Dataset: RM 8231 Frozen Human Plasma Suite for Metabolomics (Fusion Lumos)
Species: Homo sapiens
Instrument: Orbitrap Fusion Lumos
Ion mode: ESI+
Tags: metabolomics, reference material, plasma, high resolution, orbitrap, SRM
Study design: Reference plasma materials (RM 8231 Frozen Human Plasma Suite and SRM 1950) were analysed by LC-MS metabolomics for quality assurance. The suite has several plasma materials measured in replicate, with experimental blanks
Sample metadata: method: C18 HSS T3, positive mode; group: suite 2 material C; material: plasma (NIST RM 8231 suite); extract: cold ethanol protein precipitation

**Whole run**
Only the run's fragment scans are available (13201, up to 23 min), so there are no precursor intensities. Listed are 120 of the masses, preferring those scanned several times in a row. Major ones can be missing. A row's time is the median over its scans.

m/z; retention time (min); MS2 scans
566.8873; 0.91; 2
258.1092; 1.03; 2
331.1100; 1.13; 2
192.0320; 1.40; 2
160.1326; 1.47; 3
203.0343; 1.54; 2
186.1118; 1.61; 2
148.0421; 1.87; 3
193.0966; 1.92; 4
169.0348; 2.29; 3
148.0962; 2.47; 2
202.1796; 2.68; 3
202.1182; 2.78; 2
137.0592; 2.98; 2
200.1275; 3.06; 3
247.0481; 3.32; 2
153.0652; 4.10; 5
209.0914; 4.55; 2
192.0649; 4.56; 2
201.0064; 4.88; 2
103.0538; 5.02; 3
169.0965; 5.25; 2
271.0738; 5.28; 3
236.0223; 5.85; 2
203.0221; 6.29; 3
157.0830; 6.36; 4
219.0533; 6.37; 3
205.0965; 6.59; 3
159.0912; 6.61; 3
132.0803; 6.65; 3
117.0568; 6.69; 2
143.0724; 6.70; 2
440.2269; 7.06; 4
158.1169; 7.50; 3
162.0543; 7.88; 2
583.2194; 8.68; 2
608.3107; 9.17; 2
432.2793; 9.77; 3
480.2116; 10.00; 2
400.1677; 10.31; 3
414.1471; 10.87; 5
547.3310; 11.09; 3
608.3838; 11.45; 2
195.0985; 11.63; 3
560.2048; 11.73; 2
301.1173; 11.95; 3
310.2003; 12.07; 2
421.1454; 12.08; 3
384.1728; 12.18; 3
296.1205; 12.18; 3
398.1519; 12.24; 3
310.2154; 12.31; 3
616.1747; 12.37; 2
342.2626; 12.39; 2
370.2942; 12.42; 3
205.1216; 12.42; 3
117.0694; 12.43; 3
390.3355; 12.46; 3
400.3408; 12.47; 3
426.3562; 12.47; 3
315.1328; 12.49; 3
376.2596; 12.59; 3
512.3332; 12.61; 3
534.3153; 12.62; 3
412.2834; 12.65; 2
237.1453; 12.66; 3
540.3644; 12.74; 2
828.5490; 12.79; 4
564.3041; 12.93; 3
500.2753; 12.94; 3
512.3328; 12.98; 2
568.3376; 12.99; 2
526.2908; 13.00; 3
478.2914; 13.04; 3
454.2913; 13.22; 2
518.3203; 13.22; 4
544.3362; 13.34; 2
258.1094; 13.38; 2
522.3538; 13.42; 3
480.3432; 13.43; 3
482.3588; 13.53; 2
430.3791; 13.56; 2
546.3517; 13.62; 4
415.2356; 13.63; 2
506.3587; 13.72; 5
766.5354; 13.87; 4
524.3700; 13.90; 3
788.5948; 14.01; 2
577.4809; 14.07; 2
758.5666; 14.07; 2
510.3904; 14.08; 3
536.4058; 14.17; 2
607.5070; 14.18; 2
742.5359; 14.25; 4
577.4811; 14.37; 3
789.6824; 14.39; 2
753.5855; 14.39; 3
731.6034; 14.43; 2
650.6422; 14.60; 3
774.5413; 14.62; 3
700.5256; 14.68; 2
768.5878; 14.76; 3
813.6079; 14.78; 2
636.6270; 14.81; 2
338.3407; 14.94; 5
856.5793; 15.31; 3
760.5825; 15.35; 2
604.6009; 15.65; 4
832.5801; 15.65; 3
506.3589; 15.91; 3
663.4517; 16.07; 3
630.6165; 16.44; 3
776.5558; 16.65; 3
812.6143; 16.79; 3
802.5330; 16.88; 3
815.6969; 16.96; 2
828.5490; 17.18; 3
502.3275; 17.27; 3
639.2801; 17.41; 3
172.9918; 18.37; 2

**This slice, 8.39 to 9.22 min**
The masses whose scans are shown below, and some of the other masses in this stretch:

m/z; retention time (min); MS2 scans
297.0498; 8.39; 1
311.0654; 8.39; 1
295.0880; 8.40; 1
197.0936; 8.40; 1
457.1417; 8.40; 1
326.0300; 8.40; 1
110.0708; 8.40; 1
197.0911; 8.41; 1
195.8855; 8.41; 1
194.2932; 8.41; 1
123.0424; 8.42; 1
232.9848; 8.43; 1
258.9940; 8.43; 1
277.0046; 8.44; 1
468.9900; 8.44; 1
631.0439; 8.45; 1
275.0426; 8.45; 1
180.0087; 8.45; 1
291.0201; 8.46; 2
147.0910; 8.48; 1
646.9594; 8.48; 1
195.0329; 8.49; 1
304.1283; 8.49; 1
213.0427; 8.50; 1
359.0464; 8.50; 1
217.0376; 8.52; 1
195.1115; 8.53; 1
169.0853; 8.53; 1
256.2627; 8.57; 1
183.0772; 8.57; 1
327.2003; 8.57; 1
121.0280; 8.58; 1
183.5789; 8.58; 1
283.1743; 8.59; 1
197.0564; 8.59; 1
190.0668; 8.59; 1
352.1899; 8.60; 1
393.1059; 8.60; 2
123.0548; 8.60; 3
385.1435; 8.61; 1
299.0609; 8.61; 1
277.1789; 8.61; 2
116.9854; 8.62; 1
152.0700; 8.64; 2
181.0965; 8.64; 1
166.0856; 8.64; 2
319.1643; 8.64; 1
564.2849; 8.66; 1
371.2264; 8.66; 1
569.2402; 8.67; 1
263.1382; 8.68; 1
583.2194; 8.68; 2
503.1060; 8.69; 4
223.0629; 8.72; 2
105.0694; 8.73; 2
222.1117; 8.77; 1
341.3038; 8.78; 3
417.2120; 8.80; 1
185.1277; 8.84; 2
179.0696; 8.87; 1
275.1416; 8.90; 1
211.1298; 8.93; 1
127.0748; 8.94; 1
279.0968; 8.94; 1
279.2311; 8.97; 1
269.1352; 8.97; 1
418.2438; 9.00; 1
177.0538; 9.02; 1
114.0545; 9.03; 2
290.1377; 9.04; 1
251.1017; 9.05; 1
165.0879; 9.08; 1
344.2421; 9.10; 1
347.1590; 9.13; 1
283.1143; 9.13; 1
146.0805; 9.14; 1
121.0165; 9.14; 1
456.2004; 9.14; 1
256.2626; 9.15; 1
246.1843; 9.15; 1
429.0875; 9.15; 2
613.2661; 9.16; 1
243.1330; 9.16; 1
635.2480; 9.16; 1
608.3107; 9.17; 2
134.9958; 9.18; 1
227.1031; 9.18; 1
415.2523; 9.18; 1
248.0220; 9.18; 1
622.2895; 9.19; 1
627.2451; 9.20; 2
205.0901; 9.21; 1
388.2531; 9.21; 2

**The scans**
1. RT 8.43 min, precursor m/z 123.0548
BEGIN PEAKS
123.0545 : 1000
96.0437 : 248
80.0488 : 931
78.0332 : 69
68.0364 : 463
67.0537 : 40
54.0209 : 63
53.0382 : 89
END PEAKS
[M+H]+ of C6H6N2O. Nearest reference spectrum Nicotinamide, NC(=O)c1cccnc1; the fit is partial, so an isomer is as likely. Could also be Isonicotinamide (NC(=O)c1ccncc1).
Annotated peaks:
  123.0545 precursor
  96.0437 C5H6NO+
  80.0488 C5H6N+
  78.0332 C5H4N+
  53.0382 C4H5+

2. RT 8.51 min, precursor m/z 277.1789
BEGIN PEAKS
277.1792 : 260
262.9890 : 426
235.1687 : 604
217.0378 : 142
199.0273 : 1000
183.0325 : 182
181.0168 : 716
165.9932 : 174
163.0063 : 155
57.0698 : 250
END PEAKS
Ion formula C17H25O3+; adduct and structure open. A better scan would help confirm this. Some main peaks are unassigned, so the spectrum may be mixed.

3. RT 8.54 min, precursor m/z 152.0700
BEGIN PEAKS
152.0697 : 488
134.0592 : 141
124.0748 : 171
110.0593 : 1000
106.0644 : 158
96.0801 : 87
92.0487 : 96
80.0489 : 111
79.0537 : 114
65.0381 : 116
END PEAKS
Ion formula C8H10NO2+; adduct and structure open. (p = 1.00).
Annotated peaks:
  152.0697 precursor
  134.0592 C8H8NO+
  124.0748 C7H10NO+
  110.0593 C6H8NO+
  106.0644 C7H8N+
  96.0801 C6H10N+
  92.0487 C6H6N+
  80.0489 C5H6N+
  79.0537 C6H7+
  65.0381 C5H5+

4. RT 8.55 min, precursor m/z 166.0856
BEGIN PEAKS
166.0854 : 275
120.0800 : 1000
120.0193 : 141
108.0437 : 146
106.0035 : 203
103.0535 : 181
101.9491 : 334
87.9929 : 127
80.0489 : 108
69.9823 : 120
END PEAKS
Tentatively Phenylalanine, NC(Cc1ccccc1)C(=O)O (C9H11NO2, [M+H]+). (p = 0.59).
Ranked candidates for C9H11NO2 [M+H]+:
  Phenylalanine, NC(Cc1ccccc1)C(=O)O (59%)
  none of these (41%)
Annotated peaks:
  166.0854 precursor
  120.0800 C8H10N+
  120.0193 C7H4O2+•
  108.0437 C6H6NO+
  103.0535 C8H7+
  80.0489 C5H6N+

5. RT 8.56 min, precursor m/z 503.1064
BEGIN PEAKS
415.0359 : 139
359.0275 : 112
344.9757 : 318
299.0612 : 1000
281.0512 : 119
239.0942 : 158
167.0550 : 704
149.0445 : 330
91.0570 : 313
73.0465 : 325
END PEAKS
Small ions: 167.0550 C6H7N4O2+, 149.0445 C6H5N4O+.

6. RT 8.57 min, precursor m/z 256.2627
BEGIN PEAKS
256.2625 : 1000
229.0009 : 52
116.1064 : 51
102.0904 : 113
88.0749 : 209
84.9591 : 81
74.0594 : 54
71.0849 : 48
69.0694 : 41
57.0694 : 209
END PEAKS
[M+H]+ of C16H33NO; probably Palmitamide, CCCCCCCCCCCCCCCC(N)=O or a near isomer. (p = 0.76). Likely class: Fatty Acyls.
Ranked candidates for C16H33NO [M+H]+:
  Palmitamide, CCCCCCCCCCCCCCCC(N)=O (44%)
  none of these (56%)
Annotated peaks:
  256.2625 precursor
  116.1064 C6H14NO+
  102.0904 C5H12NO+
  88.0749 C4H10NO+
  74.0594 C3H8NO+
  71.0849 C5H11+
  69.0694 C5H9+
  57.0694 C4H9+

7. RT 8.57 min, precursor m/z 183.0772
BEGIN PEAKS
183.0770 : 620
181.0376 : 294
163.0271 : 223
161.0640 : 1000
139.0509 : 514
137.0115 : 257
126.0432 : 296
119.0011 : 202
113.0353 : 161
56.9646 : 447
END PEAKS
Ion formula C11H12NaO+; adduct and structure open. This ion alone may not settle the call. Some main peaks are unassigned, so the spectrum may be mixed.

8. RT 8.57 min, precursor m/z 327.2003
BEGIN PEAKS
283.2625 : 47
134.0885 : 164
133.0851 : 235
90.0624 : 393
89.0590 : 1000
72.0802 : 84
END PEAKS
[M+H]+ of C14H30O8, probably heptaethylene glycol, OCCOCCOCCOCCOCCOCCOCCO. (p = 0.85). Likely class: Organooxygen compounds.
Ranked candidates for C14H30O8 [M+H]+:
  heptaethylene glycol, OCCOCCOCCOCCOCCOCCOCCO (85%)
  none of these (15%)
Annotated peaks:
  133.0851 C6H13O3+
  89.0590 C4H9O2+

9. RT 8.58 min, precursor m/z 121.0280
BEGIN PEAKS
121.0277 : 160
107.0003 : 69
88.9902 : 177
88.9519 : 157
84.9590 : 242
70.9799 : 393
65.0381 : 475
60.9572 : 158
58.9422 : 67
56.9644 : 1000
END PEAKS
Likely calcium adduct ion: CaCH9N2O2+. (p = 0.55)

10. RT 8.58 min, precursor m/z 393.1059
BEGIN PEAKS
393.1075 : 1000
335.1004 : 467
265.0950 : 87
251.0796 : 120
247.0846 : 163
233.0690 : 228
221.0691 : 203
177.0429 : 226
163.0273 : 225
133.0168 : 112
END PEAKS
Tentative formulas, best first: C13H21N4O8S+, score 0.60. Top candidate: [M+H]+ of C13H20N4O8S. If C13H21N4O8S+: fragments: 335.1004 C11H19N4O6S+, 265.0950 C8H17N4O4S+, 251.0796 C7H15N4O4S+, 247.0846 C8H15N4O3S+, 233.0690 C7H13N4O3S+, 221.0691 C6H13N4O3S+.

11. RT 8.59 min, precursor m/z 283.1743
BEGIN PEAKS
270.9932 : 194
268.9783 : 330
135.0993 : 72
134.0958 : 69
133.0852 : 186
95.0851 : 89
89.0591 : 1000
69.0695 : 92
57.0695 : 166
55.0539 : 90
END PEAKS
[M+H]+ of C12H26O7; a weak lead is Hexaethylene glycol, OCCOCCOCCOCCOCCOCCO or something close to it. (p = 0.57).
Ranked candidates for C12H26O7 [M+H]+:
  Hexaethylene glycol, OCCOCCOCCOCCOCCOCCO (33%)
  none of these (67%)
Annotated peaks:
  133.0852 C6H13O3+
  95.0851 C7H11+
  89.0591 C4H9O2+
  69.0695 C5H9+
  57.0695 C4H9+
  55.0539 C4H7+

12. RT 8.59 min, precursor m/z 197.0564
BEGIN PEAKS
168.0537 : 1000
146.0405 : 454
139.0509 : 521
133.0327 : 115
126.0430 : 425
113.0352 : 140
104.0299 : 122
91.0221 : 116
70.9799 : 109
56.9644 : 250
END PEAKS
Unknown.

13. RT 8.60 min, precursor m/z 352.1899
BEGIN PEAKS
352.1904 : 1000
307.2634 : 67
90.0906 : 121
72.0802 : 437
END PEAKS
Best ion formula, uncertain: C22H26NO3+. A better scan would help confirm this. (p = 0.69).
Annotated peaks:
  352.1904 precursor
  90.0906 C4H12NO+
  72.0802 C4H10N+

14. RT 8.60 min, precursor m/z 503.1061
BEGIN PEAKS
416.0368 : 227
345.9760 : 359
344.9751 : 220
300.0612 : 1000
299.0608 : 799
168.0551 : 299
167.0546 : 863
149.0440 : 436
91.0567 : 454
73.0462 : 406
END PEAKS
Reads as siloxane background ion. (p = 0.95)

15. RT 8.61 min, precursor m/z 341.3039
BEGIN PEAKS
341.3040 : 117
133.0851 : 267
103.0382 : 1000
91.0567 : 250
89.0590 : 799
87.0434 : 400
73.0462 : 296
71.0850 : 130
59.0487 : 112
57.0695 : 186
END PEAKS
Best ion formula, uncertain: C21H41O3+. (p = 0.52).
Annotated peaks:
  341.3040 precursor
  103.0382 C4H7O3+
  87.0434 C4H7O2+
  71.0850 C5H11+
  59.0487 C3H7O+
  57.0695 C4H9+

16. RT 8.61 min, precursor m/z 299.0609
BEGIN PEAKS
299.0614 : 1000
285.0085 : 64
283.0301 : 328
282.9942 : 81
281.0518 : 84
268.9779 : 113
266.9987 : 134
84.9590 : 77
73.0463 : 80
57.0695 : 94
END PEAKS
Small ions: 57.0695 C4H9+.

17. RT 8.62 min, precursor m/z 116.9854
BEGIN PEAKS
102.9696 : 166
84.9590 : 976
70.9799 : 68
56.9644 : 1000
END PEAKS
Reads as inorganic or metal-containing ion. (p = 0.80)

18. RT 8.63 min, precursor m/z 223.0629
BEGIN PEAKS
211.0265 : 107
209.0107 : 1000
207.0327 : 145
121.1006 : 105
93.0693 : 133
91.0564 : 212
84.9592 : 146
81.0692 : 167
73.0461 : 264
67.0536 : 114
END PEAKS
Small ions: 93.0693 C7H9+, 81.0692 C6H9+, 67.0536 C5H7+.

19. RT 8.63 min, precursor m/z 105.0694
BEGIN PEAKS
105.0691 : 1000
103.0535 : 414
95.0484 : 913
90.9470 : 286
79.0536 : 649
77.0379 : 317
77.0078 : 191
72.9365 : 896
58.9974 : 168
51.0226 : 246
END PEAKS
Best ion formula, uncertain: C8H9+.

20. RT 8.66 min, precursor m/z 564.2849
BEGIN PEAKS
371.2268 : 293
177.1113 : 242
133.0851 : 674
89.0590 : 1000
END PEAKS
Ion formula C22H46NO15+; adduct and structure open. (p = 0.99).
Annotated peaks:
  371.2268 C19H33NO6+•
  177.1113 C8H17O4+
  133.0851 C6H13O3+
  89.0590 C4H9O2+

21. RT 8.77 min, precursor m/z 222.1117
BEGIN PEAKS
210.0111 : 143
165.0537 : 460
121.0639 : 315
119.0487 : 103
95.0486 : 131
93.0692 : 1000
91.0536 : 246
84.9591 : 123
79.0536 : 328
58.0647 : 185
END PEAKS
Ion formula C12H16NO3+; adduct and structure open. (p = 1.00).
Ranked candidates for C12H15NO3 [M+H]+:
  hydrocotarnine, COc1c2c(cc3c1OCO3)CCN(C)C2 (11%)
  none of these (89%)
Annotated peaks:
  165.0537 C9H9O3+
  121.0639 C8H9O+
  119.0487 C8H7O+
  95.0486 C6H7O+
  93.0692 C7H9+
  91.0536 C7H7+
  79.0536 C6H7+
  58.0647 C3H8N+

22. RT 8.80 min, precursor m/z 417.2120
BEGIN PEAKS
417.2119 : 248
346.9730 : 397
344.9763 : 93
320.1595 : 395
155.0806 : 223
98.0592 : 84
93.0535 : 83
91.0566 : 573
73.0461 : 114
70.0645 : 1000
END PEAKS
Ion C21H29N4O5+, likely [M+H]+ of C21H28N4O5; structure open. (p = 1.00). Likely class: Polypeptides.
Ranked candidates for C21H28N4O5 [M+H]+:
  O=C(CNC(=O)C1CCCN1C(=O)C1CCCN1)NC(Cc1ccccc1)C(=O)O (in silico) (21%)
  none of these (79%)
Annotated peaks:
  417.2119 precursor
  320.1595 C18H24O5+•
  155.0806 C7H11N2O2+
  98.0592 C5H8NO+
  93.0535 C3H9O3+
  70.0645 C4H8N+

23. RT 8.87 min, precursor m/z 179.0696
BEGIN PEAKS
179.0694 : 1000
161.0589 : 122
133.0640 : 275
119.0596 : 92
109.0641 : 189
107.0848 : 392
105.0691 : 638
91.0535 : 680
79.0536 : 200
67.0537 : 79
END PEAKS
Ion formula C10H11O3+; adduct and structure open. (p = 1.00).
Annotated peaks:
  179.0694 precursor
  161.0589 C10H9O2+
  133.0640 C9H9O+
  109.0641 C7H9O+
  107.0848 C8H11+
  105.0691 C8H9+
  91.0535 C7H7+
  79.0536 C6H7+
  67.0537 C5H7+

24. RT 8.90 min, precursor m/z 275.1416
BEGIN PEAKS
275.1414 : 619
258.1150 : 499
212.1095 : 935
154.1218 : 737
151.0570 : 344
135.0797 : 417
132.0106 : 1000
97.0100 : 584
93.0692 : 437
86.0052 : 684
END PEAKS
Ion C12H23N2O3S+, likely [M+H]+ of C12H22N2O3S; structure open. (p = 0.80). Likely class: Carboxylic acids and derivatives.
Ranked candidates for C12H22N2O3S [M+H]+:
  NC(=O)CCCCCCCC1NC(C(=O)O)CS1 (in silico) (13%)
  none of these (87%)
Annotated peaks:
  275.1414 precursor
  258.1150 C12H20NO3S+
  212.1095 C11H18NOS+
  154.1218 C9H16NO+
  151.0570 C9H11S+
  135.0797 C9H11O+
  132.0106 C4H6NO2S+
  97.0100 C5H5S+
  93.0692 C7H9+
  86.0052 C3H4NS+

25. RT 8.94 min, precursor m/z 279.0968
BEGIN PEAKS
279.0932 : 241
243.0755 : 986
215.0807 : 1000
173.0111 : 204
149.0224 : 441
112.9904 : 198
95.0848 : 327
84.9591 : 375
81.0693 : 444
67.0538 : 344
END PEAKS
Best ion formula, uncertain: C13H15N2O5+. (p = 0.69).
Annotated peaks:
  279.0932 precursor
  243.0755 C13H11N2O3+
  215.0807 C12H11N2O2+
  149.0224 C8H5O3+
  95.0848 C7H11+
  81.0693 C6H9+
  67.0538 C5H7+

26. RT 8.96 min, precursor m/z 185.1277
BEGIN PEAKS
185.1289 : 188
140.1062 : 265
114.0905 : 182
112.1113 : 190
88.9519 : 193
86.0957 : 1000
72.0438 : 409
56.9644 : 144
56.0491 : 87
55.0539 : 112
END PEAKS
Ion formula C9H17N2O2+; adduct and structure open. (p = 0.98). Likely class: Carboxylic acids and derivatives.
Ranked candidates for C9H16N2O2 [M+H]+:
  3-methyl-6-(2-methylpropyl)piperazine-2,5-dione, CC(C)CC1NC(=O)C(C)NC1=O (11%)
  3-[(2S)-Butan-2-yl]-6-methylpiperazine-2,5-dione, CCC(C)C1NC(=O)C(C)NC1=O (4%)
  none of these (85%)
Annotated peaks:
  185.1289 precursor
  140.1062 C8H14NO+
  114.0905 C6H12NO+
  112.1113 C7H14N+
  86.0957 C5H12N+
  72.0438 C3H6NO+
  56.0491 C3H6N+
  55.0539 C4H7+

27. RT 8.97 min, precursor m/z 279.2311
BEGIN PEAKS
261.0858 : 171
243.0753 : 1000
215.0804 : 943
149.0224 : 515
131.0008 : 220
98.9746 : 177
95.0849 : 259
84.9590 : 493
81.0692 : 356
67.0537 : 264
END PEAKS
Best ion formula, uncertain: C18H31O2+. A better scan would help confirm this. Some main peaks are unassigned, so the spectrum may be mixed.

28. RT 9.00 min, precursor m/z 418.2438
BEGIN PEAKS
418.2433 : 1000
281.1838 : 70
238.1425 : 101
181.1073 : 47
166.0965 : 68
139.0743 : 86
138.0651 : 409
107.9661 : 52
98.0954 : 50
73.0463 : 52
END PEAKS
Ion C21H32N5O4+, likely [M+H]+ of C21H31N5O4; structure open. (p = 0.95). Likely class: Diazinanes.
Ranked candidates for C21H31N5O4 [M+H]+:
  O=C1CC2(CCCC2)C(O)C(=O)N1CCCCN1CCN(c2ncc(O)cn2)CC1 (39%)
  O=C1CC2(CCCC2)C(C(=O)NCCCCN2CCN(c3ncc(O)cn3)CC2)O1 (in silico) (7%)
  none of these (54%)
Annotated peaks:
  418.2433 precursor
  281.1838 C15H25N2O3+
  238.1425 C13H20NO3+
  181.1073 C8H13N4O+
  166.0965 C8H12N3O+
  139.0743 C8H11O2+
  138.0651 C6H8N3O+
  98.0954 C6H12N+

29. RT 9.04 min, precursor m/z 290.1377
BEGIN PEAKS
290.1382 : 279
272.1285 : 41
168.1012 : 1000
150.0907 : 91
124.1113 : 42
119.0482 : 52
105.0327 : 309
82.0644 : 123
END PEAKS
[M+H]+ of Benzoylecgonine (C16H19NO4); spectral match. O=C(O)C1C(OC(=O)c2ccccc2)CC2CCC1N2C. Belongs to Benzenoids / Benzene and substituted derivatives.
Annotated peaks:
  290.1382 precursor
  168.1012 C9H14NO2+
  150.0907 C9H12NO+
  124.1113 C8H14N+
  119.0482 C8H7O+
  105.0327 C7H5O+ benzoyl
  82.0644 C5H8N+

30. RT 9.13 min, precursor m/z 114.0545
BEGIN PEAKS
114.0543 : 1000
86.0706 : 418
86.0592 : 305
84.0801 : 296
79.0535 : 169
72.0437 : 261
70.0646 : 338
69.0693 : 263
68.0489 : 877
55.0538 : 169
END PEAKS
Ion C5H8NO2+, likely [M+H]+ of C5H7NO2; structure open. (p = 0.87).
Annotated peaks:
  114.0543 precursor
  86.0592 C4H8NO+
  72.0437 C3H6NO+
  70.0646 C4H8N+
  68.0489 C4H6N+
  55.0538 C4H7+

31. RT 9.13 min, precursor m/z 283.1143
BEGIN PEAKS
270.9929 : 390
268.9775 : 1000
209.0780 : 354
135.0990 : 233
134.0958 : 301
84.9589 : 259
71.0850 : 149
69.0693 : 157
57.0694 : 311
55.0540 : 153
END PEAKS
Best ion formula, uncertain: C12H20NaO6+. The call may need more than this one scan.

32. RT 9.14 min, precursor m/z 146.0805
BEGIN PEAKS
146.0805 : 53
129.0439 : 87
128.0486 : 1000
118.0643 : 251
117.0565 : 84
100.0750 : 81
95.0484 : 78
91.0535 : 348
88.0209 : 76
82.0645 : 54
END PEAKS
Ion formula C6H12NO3+; adduct and structure open. This ion alone may not settle the call. Some main peaks are unassigned, so the spectrum may be mixed.

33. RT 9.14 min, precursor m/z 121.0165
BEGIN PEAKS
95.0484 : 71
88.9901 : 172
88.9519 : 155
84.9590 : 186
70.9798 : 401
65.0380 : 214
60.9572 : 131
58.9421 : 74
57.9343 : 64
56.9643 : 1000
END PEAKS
Likely calcium adduct ion: CaC2H9O3+. (p = 0.84)

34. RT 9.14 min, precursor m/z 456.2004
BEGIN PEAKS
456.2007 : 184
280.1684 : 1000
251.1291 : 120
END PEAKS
Best ion formula, uncertain: C25H30NO7+. (p = 0.67).
Annotated peaks:
  456.2007 precursor
  280.1684 C19H22NO+
  251.1291 C17H17NO+•

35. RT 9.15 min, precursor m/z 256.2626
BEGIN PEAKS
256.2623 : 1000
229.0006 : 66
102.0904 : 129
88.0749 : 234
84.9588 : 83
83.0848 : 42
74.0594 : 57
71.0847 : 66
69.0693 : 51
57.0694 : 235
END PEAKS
[M+H]+ of C16H33NO; probably Palmitamide, CCCCCCCCCCCCCCCC(N)=O or a near isomer. (p = 0.76). Likely class: Fatty Acyls.
Ranked candidates for C16H33NO [M+H]+:
  Palmitamide, CCCCCCCCCCCCCCCC(N)=O (44%)
  none of these (56%)
Annotated peaks:
  256.2623 precursor
  102.0904 C5H12NO+
  88.0749 C4H10NO+
  83.0848 C6H11+
  74.0594 C3H8NO+
  71.0847 C5H11+
  69.0693 C5H9+
  57.0694 C4H9+

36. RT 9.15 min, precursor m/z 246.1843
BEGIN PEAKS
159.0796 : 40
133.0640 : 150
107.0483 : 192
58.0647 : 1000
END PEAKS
[M+H-H2O]+ of C16H25NO2, probably Desvenlafaxine, CN(C)CC(c1ccc(O)cc1)C1(O)CCCCC1. (p = 0.79). Likely class: Organooxygen compounds.
Ranked candidates:
  Desvenlafaxine, CN(C)CC(c1ccc(O)cc1)C1(O)CCCCC1 as [M+H-H2O]+ (79%)
  4-[1-(cyclohexen-1-yl)-2-(dimethylamino)ethyl]phenol, CN(C)CC(C1=CCCCC1)c1ccc(O)cc1 as [M+H]+ (7%)
  none of these (14%)
Annotated peaks:
  159.0796 C11H11O+
  133.0640 C9H9O+
  107.0483 C7H7O+
  58.0647 C3H8N+ dimethyliminium

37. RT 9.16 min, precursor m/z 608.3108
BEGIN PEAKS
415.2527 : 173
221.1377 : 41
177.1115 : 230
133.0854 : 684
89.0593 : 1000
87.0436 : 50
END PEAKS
Ion C24H50NO16+, likely [M+NH4]+ of C24H46O16; structure open. (p = 0.96). Likely class: Organooxygen compounds.
Ranked candidates for C24H46O16 [M+NH4]+:
  O=C(O)C1OC(OCCOCCOCCOCCOCCOCCOCCOCCOCCO)C(O)C(O)C1O (in silico) (12%)
  none of these (88%)
Annotated peaks:
  415.2527 C21H37NO7+•
  221.1377 C10H21O5+
  177.1115 C8H17O4+
  133.0854 C6H13O3+
  89.0593 C4H9O2+
  87.0436 C4H7O2+

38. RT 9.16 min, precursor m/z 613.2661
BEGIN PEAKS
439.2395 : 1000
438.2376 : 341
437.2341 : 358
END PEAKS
Appears at about the same time as scan 37, and the two masses fit one molecule, C24H46O16, as [M+NH4]+ there and [M+Na]+ here. That would make the ion C24H46NaO16+.

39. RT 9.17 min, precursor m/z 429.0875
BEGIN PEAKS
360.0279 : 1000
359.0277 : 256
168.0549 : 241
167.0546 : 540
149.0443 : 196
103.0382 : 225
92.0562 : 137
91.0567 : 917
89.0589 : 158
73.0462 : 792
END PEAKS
Reads as siloxane background ion. A better scan would help confirm this. (p = 0.93)

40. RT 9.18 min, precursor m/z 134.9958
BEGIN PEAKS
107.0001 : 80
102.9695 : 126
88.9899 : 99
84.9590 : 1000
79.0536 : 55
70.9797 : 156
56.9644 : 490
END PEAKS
Likely calcium adduct ion: CaC2H7O4+. (p = 0.78)

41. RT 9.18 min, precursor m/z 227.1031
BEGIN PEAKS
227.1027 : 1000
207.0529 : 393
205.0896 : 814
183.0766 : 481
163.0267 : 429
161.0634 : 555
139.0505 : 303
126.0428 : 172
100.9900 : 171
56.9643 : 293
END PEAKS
No annotation.

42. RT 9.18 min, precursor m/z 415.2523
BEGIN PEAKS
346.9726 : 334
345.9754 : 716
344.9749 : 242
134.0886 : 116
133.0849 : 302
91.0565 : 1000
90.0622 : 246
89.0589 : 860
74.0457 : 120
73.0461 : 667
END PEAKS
Ion formula C18H39O10+; adduct and structure open. Some main peaks are unassigned, so the spectrum may be mixed.

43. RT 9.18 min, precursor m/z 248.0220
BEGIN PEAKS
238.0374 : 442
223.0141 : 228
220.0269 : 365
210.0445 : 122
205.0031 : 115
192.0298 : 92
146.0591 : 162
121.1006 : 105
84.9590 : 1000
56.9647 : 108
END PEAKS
Likely calcium adduct ion: CaC10H10NO4+. (p = 0.92)

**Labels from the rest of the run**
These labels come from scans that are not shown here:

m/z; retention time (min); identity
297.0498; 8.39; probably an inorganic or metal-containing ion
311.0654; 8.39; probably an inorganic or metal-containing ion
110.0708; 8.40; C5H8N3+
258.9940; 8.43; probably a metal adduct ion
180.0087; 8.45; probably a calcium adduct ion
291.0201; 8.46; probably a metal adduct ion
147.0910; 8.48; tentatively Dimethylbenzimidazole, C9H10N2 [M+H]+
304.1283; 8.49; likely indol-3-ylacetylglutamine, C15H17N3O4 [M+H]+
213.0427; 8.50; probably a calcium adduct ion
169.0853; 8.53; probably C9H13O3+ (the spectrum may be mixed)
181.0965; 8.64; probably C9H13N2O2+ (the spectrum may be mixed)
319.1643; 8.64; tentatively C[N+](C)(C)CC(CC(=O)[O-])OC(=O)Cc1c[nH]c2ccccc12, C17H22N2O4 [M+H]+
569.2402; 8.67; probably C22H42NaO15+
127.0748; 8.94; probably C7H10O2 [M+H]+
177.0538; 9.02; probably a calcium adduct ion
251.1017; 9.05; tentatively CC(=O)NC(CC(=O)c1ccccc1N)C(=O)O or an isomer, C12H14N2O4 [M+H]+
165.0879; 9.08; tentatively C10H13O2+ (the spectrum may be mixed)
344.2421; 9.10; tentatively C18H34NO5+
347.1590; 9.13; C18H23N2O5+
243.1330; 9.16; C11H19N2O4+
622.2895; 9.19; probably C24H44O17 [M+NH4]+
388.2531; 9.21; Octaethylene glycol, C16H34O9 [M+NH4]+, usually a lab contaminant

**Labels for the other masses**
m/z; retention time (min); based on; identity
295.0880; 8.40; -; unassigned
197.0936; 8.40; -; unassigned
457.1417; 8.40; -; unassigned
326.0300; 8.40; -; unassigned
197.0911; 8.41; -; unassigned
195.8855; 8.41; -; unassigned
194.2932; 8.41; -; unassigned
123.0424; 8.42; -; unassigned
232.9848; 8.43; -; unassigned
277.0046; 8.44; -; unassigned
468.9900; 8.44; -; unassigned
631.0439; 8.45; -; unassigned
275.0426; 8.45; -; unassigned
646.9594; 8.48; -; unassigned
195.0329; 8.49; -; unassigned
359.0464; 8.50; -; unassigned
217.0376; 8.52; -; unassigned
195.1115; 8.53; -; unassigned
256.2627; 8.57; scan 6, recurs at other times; likely Palmitamide or an isomer, C16H33NO [M+H]+, usually a lab contaminant (perhaps background, or a peak's tail)
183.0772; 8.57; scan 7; probably C11H12NaO+ (the spectrum may be mixed)
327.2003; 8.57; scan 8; likely heptaethylene glycol, C14H30O8 [M+H]+, usually a lab contaminant
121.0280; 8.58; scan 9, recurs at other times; probably a calcium adduct ion (perhaps background, or a peak's tail)
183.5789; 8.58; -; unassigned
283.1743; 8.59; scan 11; tentatively Hexaethylene glycol or an isomer, C12H26O7 [M+H]+, usually a lab contaminant
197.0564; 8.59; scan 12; unassigned
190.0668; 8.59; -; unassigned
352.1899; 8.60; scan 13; tentatively C22H26NO3+
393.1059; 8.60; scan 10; unassigned
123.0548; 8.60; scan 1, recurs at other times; tentatively Nicotinamide or an isomer, C6H6N2O [M+H]+ (perhaps background, or a peak's tail)
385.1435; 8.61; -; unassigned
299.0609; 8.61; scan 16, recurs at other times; unassigned (perhaps background, or a peak's tail)
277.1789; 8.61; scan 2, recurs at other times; probably C17H25O3+ (the spectrum may be mixed) (perhaps background, or a peak's tail)
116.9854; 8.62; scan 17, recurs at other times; probably an inorganic or metal-containing ion (perhaps background, or a peak's tail)
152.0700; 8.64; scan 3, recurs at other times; C8H10NO2+ (perhaps background, or a peak's tail)
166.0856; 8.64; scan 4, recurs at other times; tentatively Phenylalanine, C9H11NO2 [M+H]+ (perhaps background, or a peak's tail)
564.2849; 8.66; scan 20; C22H46NO15+
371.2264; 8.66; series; likely an ethoxylated polymer, in a series 44.026 Da apart in neutral mass
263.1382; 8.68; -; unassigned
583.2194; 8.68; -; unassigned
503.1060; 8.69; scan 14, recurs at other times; probably a siloxane background ion (perhaps background, or a peak's tail)
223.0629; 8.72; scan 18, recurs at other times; unassigned (perhaps background, or a peak's tail)
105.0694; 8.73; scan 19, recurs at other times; tentatively C8H9+ (perhaps background, or a peak's tail)
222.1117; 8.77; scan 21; C12H16NO3+
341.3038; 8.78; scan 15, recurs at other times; tentatively C21H41O3+ (perhaps background, or a peak's tail)
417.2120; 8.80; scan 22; probably C21H28N4O5 [M+H]+
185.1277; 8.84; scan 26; C9H17N2O2+
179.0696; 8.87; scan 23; C10H11O3+
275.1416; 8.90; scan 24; probably C12H22N2O3S [M+H]+
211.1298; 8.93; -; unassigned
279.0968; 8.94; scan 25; tentatively C13H15N2O5+
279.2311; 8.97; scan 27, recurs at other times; tentatively C18H31O2+ (the spectrum may be mixed) (perhaps background, or a peak's tail)
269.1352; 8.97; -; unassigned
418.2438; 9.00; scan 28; probably C21H31N5O4 [M+H]+
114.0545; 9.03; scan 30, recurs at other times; probably C5H7NO2 [M+H]+ (perhaps background, or a peak's tail)
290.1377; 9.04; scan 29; putatively Benzoylecgonine, C16H19NO4 [M+H]+
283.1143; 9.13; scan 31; tentatively C12H20NaO6+
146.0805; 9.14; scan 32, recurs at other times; probably C6H12NO3+ (the spectrum may be mixed) (perhaps background, or a peak's tail)
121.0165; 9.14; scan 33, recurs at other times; probably a calcium adduct ion (perhaps background, or a peak's tail)
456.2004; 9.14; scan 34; tentatively C25H30NO7+
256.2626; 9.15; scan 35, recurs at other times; likely Palmitamide or an isomer, C16H33NO [M+H]+, usually a lab contaminant (perhaps background, or a peak's tail)
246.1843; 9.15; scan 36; likely Desvenlafaxine, C16H25NO2 [M+H-H2O]+
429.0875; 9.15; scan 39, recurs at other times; probably a siloxane background ion (perhaps background, or a peak's tail)
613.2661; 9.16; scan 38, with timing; probably [M+Na]+ of the molecule that gives 608.3107 (C24H46O16)
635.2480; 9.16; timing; probably [M+2Na-H]+ of the molecule that gives 608.3107 (C24H46O16)
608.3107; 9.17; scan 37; probably C24H46O16 [M+NH4]+
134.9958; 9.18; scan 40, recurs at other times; probably a calcium adduct ion (perhaps background, or a peak's tail)
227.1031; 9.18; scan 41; unassigned
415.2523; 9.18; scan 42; probably C18H39O10+ (the spectrum may be mixed), in a PEG-type series, so probably a contaminant
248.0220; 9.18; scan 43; probably a calcium adduct ion
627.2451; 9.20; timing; probably [M+Na]+ of the molecule that gives 622.2895 (C24H44O17)
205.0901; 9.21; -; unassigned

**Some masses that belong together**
- At 9.17 min, 3 masses probably come from one molecule, C24H46O16: 608.3107 [M+NH4]+, 613.2661 [M+Na]+ and 635.2480 [M+2Na-H]+.
- At 9.19 min, 2 masses probably come from one molecule, C24H44O17: 622.2895 [M+NH4]+ and 627.2451 [M+Na]+.